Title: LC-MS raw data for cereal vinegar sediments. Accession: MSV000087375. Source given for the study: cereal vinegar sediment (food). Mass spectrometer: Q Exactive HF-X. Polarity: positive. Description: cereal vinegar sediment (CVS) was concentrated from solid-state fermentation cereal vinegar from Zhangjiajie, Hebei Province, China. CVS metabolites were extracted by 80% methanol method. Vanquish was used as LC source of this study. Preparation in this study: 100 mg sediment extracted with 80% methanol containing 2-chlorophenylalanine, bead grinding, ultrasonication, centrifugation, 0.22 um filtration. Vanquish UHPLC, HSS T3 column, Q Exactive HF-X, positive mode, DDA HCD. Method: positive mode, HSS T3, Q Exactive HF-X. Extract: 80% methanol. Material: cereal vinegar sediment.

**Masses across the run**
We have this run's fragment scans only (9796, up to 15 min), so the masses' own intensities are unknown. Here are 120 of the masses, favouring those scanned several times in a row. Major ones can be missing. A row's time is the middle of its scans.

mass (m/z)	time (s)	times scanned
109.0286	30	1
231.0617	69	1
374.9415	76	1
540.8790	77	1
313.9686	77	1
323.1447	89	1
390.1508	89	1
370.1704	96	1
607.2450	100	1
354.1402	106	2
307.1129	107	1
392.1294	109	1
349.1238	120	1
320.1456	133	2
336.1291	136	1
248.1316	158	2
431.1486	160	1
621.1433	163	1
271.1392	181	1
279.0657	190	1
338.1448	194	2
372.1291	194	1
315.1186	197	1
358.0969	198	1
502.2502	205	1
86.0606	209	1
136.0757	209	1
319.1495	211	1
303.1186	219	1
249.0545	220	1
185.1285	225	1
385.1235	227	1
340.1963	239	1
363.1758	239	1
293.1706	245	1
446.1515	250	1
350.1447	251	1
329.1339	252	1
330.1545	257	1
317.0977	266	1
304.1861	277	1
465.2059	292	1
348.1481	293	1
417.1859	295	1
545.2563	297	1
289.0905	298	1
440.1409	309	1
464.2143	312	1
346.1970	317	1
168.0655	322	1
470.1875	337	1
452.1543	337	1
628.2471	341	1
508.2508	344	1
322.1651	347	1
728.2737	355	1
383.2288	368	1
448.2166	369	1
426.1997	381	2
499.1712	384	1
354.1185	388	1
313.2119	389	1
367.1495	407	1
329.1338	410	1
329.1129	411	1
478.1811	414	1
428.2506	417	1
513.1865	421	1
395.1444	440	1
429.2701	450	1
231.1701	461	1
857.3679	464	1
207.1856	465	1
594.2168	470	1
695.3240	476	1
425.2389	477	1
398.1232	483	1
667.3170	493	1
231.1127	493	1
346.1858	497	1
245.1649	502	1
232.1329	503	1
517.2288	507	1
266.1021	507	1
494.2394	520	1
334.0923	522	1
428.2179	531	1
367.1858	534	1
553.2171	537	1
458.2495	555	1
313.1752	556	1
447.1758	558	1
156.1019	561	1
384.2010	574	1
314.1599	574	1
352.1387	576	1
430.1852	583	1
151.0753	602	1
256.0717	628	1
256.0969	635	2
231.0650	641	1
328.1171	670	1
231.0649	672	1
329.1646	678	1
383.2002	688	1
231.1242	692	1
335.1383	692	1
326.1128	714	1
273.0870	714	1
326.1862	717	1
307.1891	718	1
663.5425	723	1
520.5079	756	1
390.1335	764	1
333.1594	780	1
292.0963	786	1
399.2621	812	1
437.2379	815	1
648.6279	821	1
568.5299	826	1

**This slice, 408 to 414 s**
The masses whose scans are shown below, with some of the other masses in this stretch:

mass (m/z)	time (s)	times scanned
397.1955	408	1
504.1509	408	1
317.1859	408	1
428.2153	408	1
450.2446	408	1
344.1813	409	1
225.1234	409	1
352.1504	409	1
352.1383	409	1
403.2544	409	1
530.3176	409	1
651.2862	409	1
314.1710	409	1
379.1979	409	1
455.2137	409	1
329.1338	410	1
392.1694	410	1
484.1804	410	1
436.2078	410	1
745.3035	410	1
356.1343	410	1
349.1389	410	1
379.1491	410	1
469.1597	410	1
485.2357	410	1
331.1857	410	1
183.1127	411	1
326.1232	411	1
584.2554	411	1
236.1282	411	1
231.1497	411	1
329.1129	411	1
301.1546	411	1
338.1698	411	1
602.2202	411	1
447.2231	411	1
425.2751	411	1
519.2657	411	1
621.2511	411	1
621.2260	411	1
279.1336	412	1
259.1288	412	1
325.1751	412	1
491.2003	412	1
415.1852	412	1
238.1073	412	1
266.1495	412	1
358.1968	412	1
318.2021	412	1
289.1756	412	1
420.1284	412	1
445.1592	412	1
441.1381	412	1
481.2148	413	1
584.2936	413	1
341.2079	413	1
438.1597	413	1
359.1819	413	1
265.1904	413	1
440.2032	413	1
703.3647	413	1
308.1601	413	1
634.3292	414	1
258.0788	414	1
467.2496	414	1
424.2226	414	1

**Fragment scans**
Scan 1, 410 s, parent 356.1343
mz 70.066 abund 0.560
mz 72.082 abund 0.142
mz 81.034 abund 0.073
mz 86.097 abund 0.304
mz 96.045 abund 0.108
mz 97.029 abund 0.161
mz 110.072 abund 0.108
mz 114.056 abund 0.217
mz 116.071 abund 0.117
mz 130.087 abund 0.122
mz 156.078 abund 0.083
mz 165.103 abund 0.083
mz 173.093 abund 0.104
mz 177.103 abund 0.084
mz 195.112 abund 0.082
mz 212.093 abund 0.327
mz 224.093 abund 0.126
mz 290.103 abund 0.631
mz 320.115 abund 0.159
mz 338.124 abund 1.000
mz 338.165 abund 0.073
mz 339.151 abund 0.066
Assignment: Fragment formulas: 338.124 C16H20NO7+, 290.103 C15H16NO5+. Best ion formula, uncertain: C16H22NO8+.

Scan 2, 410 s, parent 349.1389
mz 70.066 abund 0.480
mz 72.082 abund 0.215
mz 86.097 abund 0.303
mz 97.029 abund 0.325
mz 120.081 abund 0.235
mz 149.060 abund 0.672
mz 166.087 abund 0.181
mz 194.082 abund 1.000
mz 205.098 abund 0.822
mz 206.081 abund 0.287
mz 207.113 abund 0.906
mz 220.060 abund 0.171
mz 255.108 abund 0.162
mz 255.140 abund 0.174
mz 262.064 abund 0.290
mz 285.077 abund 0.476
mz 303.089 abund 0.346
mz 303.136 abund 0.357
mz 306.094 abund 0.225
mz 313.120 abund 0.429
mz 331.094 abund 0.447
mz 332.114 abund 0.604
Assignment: Assigned ions: 207.113 C11H15N2O2+, 194.082 C10H12NO3+. Best ion formula, uncertain: C17H21N2O6+.

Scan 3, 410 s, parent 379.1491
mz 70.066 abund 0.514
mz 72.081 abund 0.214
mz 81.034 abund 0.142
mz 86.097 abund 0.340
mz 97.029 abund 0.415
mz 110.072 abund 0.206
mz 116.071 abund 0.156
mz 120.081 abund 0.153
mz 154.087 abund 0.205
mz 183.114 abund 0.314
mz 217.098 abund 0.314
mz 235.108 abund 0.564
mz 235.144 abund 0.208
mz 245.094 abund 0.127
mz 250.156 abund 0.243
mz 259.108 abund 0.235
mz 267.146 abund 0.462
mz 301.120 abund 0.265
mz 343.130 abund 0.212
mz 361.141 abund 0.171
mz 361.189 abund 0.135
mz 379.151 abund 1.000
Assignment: Likely metal adduct ion.

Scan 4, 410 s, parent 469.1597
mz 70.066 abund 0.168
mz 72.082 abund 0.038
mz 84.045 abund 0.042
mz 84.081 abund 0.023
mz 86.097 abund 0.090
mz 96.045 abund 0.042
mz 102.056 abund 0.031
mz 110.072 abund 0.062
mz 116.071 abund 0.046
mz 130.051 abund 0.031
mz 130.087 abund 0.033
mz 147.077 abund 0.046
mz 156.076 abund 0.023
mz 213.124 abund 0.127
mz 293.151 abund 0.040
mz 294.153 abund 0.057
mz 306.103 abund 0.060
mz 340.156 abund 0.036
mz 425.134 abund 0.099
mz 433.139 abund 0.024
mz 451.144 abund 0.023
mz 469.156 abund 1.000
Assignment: Low-mass fragments fit 147.077 C5H11N2O3+, 116.071 C5H10NO2+, 110.072 C5H8N3+, 86.097 C5H12N+, 70.066 C4H8N+. Commonly read as 110.072 (histidine immonium), 86.097 (leucine or isoleucine immonium), 70.066 (proline immonium), though other structures fit. Formula: undetermined. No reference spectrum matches.

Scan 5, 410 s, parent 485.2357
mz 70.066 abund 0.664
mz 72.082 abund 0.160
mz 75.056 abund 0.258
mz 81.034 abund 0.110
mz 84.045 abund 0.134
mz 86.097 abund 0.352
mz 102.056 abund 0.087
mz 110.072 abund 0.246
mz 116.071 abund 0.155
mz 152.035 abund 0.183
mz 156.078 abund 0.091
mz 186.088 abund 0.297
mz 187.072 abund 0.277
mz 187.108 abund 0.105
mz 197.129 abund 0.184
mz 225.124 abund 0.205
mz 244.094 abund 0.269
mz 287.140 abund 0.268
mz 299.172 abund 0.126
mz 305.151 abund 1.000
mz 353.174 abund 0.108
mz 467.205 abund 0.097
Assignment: Best ion formula, uncertain: C20H33N6O8+. The call may need more than this one scan.

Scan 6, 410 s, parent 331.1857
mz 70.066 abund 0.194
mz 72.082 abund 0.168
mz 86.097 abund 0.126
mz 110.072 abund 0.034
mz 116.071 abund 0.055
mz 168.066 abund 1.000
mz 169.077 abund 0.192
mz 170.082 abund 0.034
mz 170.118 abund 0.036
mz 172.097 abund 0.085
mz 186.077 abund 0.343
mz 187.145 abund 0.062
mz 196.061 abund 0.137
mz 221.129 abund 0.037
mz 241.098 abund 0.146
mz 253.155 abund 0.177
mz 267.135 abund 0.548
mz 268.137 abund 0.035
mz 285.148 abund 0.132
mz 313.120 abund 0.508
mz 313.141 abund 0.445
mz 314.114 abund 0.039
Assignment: Low-mass fragments fit 172.097 C8H14NO3+, 168.066 C8H10NO3+, 86.097 C5H12N+, 72.082 C4H10N+, 70.066 C4H8N+. Commonly read as 70.066 (proline immonium), though other structures fit. Formula: undetermined. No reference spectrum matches.

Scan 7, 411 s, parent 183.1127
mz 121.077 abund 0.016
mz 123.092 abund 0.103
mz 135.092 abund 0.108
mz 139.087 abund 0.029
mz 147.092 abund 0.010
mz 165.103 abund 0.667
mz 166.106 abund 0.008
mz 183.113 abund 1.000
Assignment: Ion formula C9H15N2O2+; adduct and structure open. May be an in-source fragment.

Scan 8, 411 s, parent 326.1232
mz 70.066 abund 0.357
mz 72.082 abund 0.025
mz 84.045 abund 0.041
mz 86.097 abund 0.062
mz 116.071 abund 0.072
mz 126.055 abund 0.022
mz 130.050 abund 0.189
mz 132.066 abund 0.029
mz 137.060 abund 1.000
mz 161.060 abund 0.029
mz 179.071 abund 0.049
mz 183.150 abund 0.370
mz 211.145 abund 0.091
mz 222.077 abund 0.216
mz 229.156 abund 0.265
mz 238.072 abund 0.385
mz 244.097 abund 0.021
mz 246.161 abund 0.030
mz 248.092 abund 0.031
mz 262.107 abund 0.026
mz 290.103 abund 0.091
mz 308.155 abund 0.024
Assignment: Assigned ions: 238.072 C11H12NO5+, 222.077 C11H12NO4+, 137.060 C8H9O2+, 70.066 C4H8N+. Ion C15H20NO7+, likely [M+H]+ of C15H19NO7; structure open.

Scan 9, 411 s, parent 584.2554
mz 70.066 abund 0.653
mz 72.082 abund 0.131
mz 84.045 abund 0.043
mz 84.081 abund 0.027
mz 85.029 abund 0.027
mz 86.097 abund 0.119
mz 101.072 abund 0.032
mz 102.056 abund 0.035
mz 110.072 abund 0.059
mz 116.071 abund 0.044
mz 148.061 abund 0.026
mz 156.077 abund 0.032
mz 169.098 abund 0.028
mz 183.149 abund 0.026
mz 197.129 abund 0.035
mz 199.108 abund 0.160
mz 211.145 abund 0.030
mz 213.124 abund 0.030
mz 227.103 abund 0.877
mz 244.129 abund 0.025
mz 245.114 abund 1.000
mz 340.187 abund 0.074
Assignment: Fragments: 245.114 C10H17N2O5+, 227.103 C10H15N2O4+, 199.108 C9H15N2O3+, 86.097 C5H12N+, 72.082 C4H10N+, 70.066 C4H8N+. Ion C25H38N5O11+, likely [M+H]+ of C25H37N5O11; structure open.

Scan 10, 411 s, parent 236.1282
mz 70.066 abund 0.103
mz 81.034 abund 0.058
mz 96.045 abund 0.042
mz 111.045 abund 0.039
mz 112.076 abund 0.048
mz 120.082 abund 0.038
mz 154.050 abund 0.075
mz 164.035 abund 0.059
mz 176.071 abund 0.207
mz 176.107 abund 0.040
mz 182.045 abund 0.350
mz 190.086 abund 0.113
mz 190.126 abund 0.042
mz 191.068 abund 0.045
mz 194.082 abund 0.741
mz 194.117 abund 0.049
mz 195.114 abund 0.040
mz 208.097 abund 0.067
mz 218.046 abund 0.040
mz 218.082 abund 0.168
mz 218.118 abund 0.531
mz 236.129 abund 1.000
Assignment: Assigned product ions: 218.118 C13H16NO2+, 194.082 C10H12NO3+. Ion formula C13H18NO3+; adduct and structure open.

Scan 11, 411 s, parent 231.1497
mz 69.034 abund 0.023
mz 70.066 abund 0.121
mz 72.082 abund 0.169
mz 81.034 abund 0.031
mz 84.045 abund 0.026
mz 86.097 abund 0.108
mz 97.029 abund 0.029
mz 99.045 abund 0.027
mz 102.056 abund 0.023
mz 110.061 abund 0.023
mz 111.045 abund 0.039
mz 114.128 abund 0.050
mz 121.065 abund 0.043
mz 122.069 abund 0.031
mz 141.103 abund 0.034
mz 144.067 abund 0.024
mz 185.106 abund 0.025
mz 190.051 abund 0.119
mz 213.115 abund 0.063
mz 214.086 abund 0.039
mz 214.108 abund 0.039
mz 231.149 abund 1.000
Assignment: Low-mass fragments fit 121.065 C8H9O+, 86.097 C5H12N+, 81.034 C5H5O+, 72.082 C4H10N+, 70.066 C4H8N+. Commonly read as 86.097 (leucine or isoleucine immonium), 70.066 (proline immonium), though other structures fit. Formula: undetermined. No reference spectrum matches.

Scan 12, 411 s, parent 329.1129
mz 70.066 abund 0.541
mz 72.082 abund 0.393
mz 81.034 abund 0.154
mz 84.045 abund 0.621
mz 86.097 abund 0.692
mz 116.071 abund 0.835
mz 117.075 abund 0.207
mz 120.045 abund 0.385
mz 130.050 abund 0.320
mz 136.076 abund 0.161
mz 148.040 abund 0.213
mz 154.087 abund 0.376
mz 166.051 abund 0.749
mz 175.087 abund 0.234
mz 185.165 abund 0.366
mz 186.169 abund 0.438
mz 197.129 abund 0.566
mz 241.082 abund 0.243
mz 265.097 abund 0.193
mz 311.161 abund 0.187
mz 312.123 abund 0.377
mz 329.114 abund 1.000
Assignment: Neutral losses: CH2O2 + H2O to 265.097. Best ion formula, uncertain: C17H17N2O5+. Another ion of the same compound would help confirm this.

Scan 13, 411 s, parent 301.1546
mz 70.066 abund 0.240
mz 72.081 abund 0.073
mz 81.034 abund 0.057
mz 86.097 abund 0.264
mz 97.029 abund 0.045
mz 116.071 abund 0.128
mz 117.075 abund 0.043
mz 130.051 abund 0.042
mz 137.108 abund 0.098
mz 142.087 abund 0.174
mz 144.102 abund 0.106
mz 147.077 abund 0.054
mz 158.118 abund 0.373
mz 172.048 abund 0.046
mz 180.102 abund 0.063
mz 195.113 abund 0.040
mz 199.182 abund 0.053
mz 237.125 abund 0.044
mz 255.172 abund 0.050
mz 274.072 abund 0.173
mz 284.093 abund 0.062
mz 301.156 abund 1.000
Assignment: Fragment formulas: 158.118 C8H16NO2+, 144.102 C7H14NO2+, 142.087 C7H12NO2+, 116.071 C5H10NO2+, 86.097 C5H12N+, 70.066 C4H8N+. Ion formula C17H21N2O3+; adduct and structure open.

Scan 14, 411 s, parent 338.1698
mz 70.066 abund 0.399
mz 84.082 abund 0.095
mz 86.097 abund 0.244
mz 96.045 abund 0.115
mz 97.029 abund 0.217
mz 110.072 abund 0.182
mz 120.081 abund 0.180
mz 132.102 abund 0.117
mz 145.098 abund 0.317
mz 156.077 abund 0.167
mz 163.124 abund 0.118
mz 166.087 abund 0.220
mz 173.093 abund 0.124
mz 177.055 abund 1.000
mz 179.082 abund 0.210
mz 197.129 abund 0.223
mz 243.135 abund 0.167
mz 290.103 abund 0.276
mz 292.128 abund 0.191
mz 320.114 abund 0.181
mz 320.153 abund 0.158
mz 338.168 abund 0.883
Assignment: Neutral losses: C2H6O to 292.128. Low-mass fragments fit 145.098 C6H13N2O2+, 110.072 C5H8N3+, 97.029 C5H5O2+, 86.097 C5H12N+, 70.066 C4H8N+. Commonly read as 110.072 (histidine immonium), 86.097 (leucine or isoleucine immonium), 70.066 (proline immonium), though other structures fit. Formula: undetermined. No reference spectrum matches.

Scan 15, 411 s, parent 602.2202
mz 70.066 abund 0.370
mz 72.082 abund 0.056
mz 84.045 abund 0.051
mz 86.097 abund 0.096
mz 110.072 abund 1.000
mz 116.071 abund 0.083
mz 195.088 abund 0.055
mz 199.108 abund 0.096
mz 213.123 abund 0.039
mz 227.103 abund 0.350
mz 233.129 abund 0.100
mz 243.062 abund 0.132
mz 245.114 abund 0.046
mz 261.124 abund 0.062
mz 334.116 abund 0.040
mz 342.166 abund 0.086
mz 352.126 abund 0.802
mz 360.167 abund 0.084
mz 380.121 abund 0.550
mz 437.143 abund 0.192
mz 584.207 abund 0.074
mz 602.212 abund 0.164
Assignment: Low-mass fragments fit 116.071 C5H10NO2+, 110.072 C5H8N3+, 86.097 C5H12N+, 72.082 C4H10N+, 70.066 C4H8N+. Commonly read as 110.072 (histidine immonium), 70.066 (proline immonium), though other structures fit. Formula: undetermined. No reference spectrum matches.

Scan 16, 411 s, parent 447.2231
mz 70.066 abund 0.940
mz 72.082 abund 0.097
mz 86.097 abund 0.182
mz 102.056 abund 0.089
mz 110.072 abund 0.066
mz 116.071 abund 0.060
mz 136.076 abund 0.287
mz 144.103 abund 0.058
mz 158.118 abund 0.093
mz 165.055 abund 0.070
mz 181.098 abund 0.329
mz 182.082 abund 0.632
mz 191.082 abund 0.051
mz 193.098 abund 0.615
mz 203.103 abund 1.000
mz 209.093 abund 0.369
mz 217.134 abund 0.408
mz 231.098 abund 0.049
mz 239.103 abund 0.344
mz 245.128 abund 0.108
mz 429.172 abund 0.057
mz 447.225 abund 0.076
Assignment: Peaks explained: 203.103 C8H15N2O4+, 193.098 C10H13N2O2+, 182.082 C9H12NO3+, 70.066 C4H8N+. Ion C22H31N4O6+, likely [M+H]+ of C22H30N4O6; structure open. Class: Polypeptides.

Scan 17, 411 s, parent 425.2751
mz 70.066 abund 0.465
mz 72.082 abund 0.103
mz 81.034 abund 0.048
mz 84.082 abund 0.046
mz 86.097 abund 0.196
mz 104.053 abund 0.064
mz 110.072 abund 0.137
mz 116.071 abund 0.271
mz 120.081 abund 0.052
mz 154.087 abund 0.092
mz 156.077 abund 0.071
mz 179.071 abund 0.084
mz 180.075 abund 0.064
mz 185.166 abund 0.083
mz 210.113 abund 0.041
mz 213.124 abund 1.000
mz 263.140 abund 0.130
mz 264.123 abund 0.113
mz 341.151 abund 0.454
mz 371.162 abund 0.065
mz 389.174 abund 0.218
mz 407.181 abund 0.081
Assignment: Fragment formulas: 263.140 C14H19N2O3+, 213.124 C10H17N2O3+, 116.071 C5H10NO2+, 110.072 C5H8N3+, 86.097 C5H12N+, 70.066 C4H8N+. Ion C21H37N4O5+, likely [M+H]+ of C21H36N4O5; structure open. Class: Polypeptides.

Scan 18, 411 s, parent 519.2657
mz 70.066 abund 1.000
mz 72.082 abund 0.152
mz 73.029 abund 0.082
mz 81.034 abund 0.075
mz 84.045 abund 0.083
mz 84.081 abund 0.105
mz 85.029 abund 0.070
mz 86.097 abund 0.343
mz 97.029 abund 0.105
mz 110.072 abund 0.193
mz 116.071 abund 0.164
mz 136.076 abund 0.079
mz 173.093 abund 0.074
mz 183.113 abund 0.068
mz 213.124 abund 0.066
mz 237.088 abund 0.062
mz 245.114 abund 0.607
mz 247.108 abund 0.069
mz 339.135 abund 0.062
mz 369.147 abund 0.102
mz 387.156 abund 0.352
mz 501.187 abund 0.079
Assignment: Low-mass fragments fit 116.071 C5H10NO2+, 110.072 C5H8N3+, 86.097 C5H12N+, 72.082 C4H10N+, 70.066 C4H8N+. Commonly read as 110.072 (histidine immonium), 86.097 (leucine or isoleucine immonium), 70.066 (proline immonium), though other structures fit. Formula: undetermined. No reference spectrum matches.

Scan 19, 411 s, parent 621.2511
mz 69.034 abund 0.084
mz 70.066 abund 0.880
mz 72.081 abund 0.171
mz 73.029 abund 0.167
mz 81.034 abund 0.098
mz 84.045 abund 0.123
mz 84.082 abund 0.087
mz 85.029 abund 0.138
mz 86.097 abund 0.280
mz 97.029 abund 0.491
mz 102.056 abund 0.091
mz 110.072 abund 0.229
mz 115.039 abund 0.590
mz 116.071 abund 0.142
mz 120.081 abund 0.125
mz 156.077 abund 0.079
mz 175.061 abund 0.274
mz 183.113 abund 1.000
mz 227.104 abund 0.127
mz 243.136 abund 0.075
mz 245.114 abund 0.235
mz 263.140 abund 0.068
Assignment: Low-mass fragments fit 115.039 C5H7O3+, 110.072 C5H8N3+, 97.029 C5H5O2+, 86.097 C5H12N+, 70.066 C4H8N+. Commonly read as 110.072 (histidine immonium), 86.097 (leucine or isoleucine immonium), 70.066 (proline immonium), though other structures fit. Formula: undetermined. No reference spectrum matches.

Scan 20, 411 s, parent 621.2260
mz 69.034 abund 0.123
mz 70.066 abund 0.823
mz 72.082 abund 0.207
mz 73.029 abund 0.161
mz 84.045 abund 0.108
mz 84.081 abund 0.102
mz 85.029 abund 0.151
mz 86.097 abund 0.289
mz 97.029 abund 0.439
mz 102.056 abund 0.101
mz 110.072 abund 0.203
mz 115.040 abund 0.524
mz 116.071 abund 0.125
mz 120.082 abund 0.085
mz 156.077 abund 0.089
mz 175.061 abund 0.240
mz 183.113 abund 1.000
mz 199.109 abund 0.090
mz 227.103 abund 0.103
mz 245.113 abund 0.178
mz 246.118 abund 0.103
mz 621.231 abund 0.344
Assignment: Low-mass fragments fit 115.040 C5H7O3+, 97.029 C5H5O2+, 86.097 C5H12N+, 72.082 C4H10N+, 70.066 C4H8N+. Commonly read as 86.097 (leucine or isoleucine immonium), 70.066 (proline immonium), though other structures fit. Formula: undetermined. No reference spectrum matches.

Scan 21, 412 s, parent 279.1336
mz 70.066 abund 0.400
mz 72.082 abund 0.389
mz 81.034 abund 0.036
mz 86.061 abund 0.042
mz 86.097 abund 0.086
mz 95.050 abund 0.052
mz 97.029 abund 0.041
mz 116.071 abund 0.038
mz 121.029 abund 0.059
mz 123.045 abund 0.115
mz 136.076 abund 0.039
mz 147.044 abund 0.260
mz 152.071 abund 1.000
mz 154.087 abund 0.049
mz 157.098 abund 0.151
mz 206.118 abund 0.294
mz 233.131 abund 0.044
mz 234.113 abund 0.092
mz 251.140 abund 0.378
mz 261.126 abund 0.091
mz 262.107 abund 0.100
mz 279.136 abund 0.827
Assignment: Ion formula C14H19N2O4+; adduct and structure open. Class: Carboxylic acids and derivatives. May be an in-source fragment.

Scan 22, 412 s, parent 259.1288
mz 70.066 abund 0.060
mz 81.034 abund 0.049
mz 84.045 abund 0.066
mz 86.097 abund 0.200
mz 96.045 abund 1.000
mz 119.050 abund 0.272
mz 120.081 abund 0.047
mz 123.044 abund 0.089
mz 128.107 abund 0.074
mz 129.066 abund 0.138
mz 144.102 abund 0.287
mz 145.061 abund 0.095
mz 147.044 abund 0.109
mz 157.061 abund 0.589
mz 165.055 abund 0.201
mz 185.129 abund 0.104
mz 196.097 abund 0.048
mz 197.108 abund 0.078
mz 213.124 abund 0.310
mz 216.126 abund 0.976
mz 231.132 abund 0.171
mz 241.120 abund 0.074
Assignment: Assigned product ions: 213.124 C10H17N2O3+, 157.061 C6H9N2O3+, 144.102 C7H14NO2+, 96.045 C5H6NO+. Ion C11H19N2O5+, likely [M+H]+ of C11H18N2O5; structure open. Class: Carboxylic acids and derivatives.

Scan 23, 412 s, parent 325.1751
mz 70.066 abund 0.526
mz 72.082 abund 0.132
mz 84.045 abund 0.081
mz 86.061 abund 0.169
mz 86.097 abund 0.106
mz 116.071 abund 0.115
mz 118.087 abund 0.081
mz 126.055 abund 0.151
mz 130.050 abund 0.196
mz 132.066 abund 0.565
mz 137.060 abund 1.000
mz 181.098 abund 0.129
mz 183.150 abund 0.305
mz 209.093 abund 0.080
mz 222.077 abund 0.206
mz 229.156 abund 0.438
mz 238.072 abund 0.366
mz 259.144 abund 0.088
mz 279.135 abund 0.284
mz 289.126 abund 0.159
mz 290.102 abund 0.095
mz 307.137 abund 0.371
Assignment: Neutral losses: C2H6O to 279.135. Low-mass fragments fit 132.066 C5H10NO3+, 130.050 C5H8NO3+, 126.055 C6H8NO2+, 86.061 C4H8NO+, 70.066 C4H8N+. Commonly read as 70.066 (proline immonium), though other structures fit. Candidate ion formulas, none certain: C16H25N2O5+ 0.27. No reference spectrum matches.

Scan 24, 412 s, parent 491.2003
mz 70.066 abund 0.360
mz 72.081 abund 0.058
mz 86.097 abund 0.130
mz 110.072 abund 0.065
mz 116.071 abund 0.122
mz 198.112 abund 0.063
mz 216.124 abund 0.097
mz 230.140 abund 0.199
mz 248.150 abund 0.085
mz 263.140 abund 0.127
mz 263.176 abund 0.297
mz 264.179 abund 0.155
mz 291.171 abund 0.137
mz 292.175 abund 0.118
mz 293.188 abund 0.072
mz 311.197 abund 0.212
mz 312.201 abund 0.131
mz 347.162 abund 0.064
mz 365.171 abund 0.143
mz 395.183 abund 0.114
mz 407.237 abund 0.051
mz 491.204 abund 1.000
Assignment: Low-mass fragments fit 116.071 C5H10NO2+, 110.072 C5H8N3+, 86.097 C5H12N+, 72.081 C4H10N+, 70.066 C4H8N+. Commonly read as 110.072 (histidine immonium), 86.097 (leucine or isoleucine immonium), 70.066 (proline immonium), though other structures fit. Formula: undetermined. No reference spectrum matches.

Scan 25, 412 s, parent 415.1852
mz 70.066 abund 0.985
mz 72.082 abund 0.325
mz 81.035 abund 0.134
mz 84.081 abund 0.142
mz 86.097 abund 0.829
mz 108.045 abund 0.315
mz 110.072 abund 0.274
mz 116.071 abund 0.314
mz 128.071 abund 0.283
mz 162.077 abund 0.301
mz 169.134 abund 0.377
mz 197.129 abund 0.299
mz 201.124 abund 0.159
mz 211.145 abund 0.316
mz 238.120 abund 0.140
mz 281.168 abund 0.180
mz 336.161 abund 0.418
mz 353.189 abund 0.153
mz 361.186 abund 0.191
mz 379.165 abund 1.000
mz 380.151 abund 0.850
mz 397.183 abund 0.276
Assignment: Neutral losses: 2 H2O to 379.165. Low-mass fragments fit 169.134 C9H17N2O+, 108.045 C6H6NO+, 86.097 C5H12N+, 72.082 C4H10N+, 70.066 C4H8N+. Commonly read as 86.097 (leucine or isoleucine immonium), 70.066 (proline immonium), though other structures fit. Formula: undetermined. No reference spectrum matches.

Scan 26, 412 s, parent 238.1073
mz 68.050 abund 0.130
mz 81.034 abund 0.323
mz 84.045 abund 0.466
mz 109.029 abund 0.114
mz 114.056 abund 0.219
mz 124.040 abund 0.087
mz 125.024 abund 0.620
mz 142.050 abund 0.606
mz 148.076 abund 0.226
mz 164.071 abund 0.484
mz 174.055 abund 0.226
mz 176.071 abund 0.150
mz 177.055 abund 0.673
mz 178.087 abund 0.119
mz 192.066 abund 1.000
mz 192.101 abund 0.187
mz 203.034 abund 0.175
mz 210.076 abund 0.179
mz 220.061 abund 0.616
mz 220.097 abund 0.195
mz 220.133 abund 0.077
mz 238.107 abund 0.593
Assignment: Assigned ions: 192.066 C10H10NO3+, 177.055 C10H9O3+, 164.071 C9H10NO2+, 142.050 C6H8NO3+, 125.024 C6H5O3+, 84.045 C4H6NO+. Ion C12H16NO4+, likely [M+H]+ of C12H15NO4; structure open.
Candidates for C12H15NO4 [M+H]+, with the chance of each: N-benzylglutamic acid, O=C(O)CCC(NCc1ccccc1)C(=O)O, p=5%; O=C(O)c1ccc(CNC(=O)C2CCCC2)o1, p=5%; 1-[3-(furan-2-yl)propanoyl]pyrrolidine-2-carboxylic acid, O=C(O)C1CCCN1C(=O)CCc1ccco1, p=4%; none of these, p=86%

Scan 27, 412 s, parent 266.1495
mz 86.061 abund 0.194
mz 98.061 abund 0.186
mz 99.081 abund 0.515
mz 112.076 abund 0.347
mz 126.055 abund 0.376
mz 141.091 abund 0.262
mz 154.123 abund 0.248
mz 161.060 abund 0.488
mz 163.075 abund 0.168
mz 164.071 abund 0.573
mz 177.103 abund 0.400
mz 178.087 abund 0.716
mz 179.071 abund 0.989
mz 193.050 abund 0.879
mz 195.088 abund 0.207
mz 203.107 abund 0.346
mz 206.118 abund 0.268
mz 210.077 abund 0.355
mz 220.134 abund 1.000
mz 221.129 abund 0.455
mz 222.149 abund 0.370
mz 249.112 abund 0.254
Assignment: Neutral losses: CH3NO to 221.129. Low-mass fragments fit 154.123 C9H16NO+, 141.091 C8H13O2+, 126.055 C6H8NO2+, 112.076 C6H10NO+, 99.081 C6H11O+. Formula: undetermined. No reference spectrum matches.

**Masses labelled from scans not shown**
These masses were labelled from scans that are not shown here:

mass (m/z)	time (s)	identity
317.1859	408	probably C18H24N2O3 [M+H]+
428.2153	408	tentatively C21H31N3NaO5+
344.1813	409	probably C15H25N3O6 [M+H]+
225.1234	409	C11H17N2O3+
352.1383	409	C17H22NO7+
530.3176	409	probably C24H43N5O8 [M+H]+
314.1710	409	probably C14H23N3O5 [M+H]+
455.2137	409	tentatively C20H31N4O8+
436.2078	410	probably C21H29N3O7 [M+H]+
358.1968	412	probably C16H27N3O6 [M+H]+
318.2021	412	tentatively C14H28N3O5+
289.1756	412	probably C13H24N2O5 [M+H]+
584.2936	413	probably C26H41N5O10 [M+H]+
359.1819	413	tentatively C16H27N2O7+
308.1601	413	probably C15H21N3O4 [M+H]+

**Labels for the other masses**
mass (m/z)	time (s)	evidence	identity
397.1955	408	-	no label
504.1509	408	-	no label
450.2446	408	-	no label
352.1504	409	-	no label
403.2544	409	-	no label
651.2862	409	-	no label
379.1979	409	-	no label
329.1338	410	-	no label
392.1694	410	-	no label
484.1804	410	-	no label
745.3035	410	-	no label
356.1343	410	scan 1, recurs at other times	tentatively C16H22NO8+ (perhaps background, or a peak's tail)
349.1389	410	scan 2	tentatively C17H21N2O6+
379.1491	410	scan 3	probably a metal adduct ion
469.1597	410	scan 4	no label
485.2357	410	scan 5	tentatively C20H33N6O8+
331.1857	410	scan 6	no label
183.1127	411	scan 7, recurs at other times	C9H15N2O2+ (perhaps background, or a peak's tail)
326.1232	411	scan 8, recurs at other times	probably C15H19NO7 [M+H]+ (perhaps background, or a peak's tail)
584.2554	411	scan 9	probably C25H37N5O11 [M+H]+
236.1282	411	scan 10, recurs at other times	C13H18NO3+ (perhaps background, or a peak's tail)
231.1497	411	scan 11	no label
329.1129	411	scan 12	tentatively C17H17N2O5+
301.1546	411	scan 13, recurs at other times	C17H21N2O3+ (perhaps background, or a peak's tail)
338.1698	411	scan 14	no label
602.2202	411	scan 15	no label
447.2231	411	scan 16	probably C22H30N4O6 [M+H]+
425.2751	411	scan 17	probably C21H36N4O5 [M+H]+
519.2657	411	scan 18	no label
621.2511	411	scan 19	no label
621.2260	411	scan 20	no label
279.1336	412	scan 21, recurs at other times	C14H19N2O4+ (perhaps background, or a peak's tail)
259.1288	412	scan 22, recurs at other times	probably C11H18N2O5 [M+H]+ (perhaps background, or a peak's tail)
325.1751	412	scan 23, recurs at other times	no label (perhaps background, or a peak's tail)
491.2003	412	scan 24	no label
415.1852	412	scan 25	no label
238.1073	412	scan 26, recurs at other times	probably C12H15NO4 [M+H]+ (perhaps background, or a peak's tail)
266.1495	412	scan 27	no label
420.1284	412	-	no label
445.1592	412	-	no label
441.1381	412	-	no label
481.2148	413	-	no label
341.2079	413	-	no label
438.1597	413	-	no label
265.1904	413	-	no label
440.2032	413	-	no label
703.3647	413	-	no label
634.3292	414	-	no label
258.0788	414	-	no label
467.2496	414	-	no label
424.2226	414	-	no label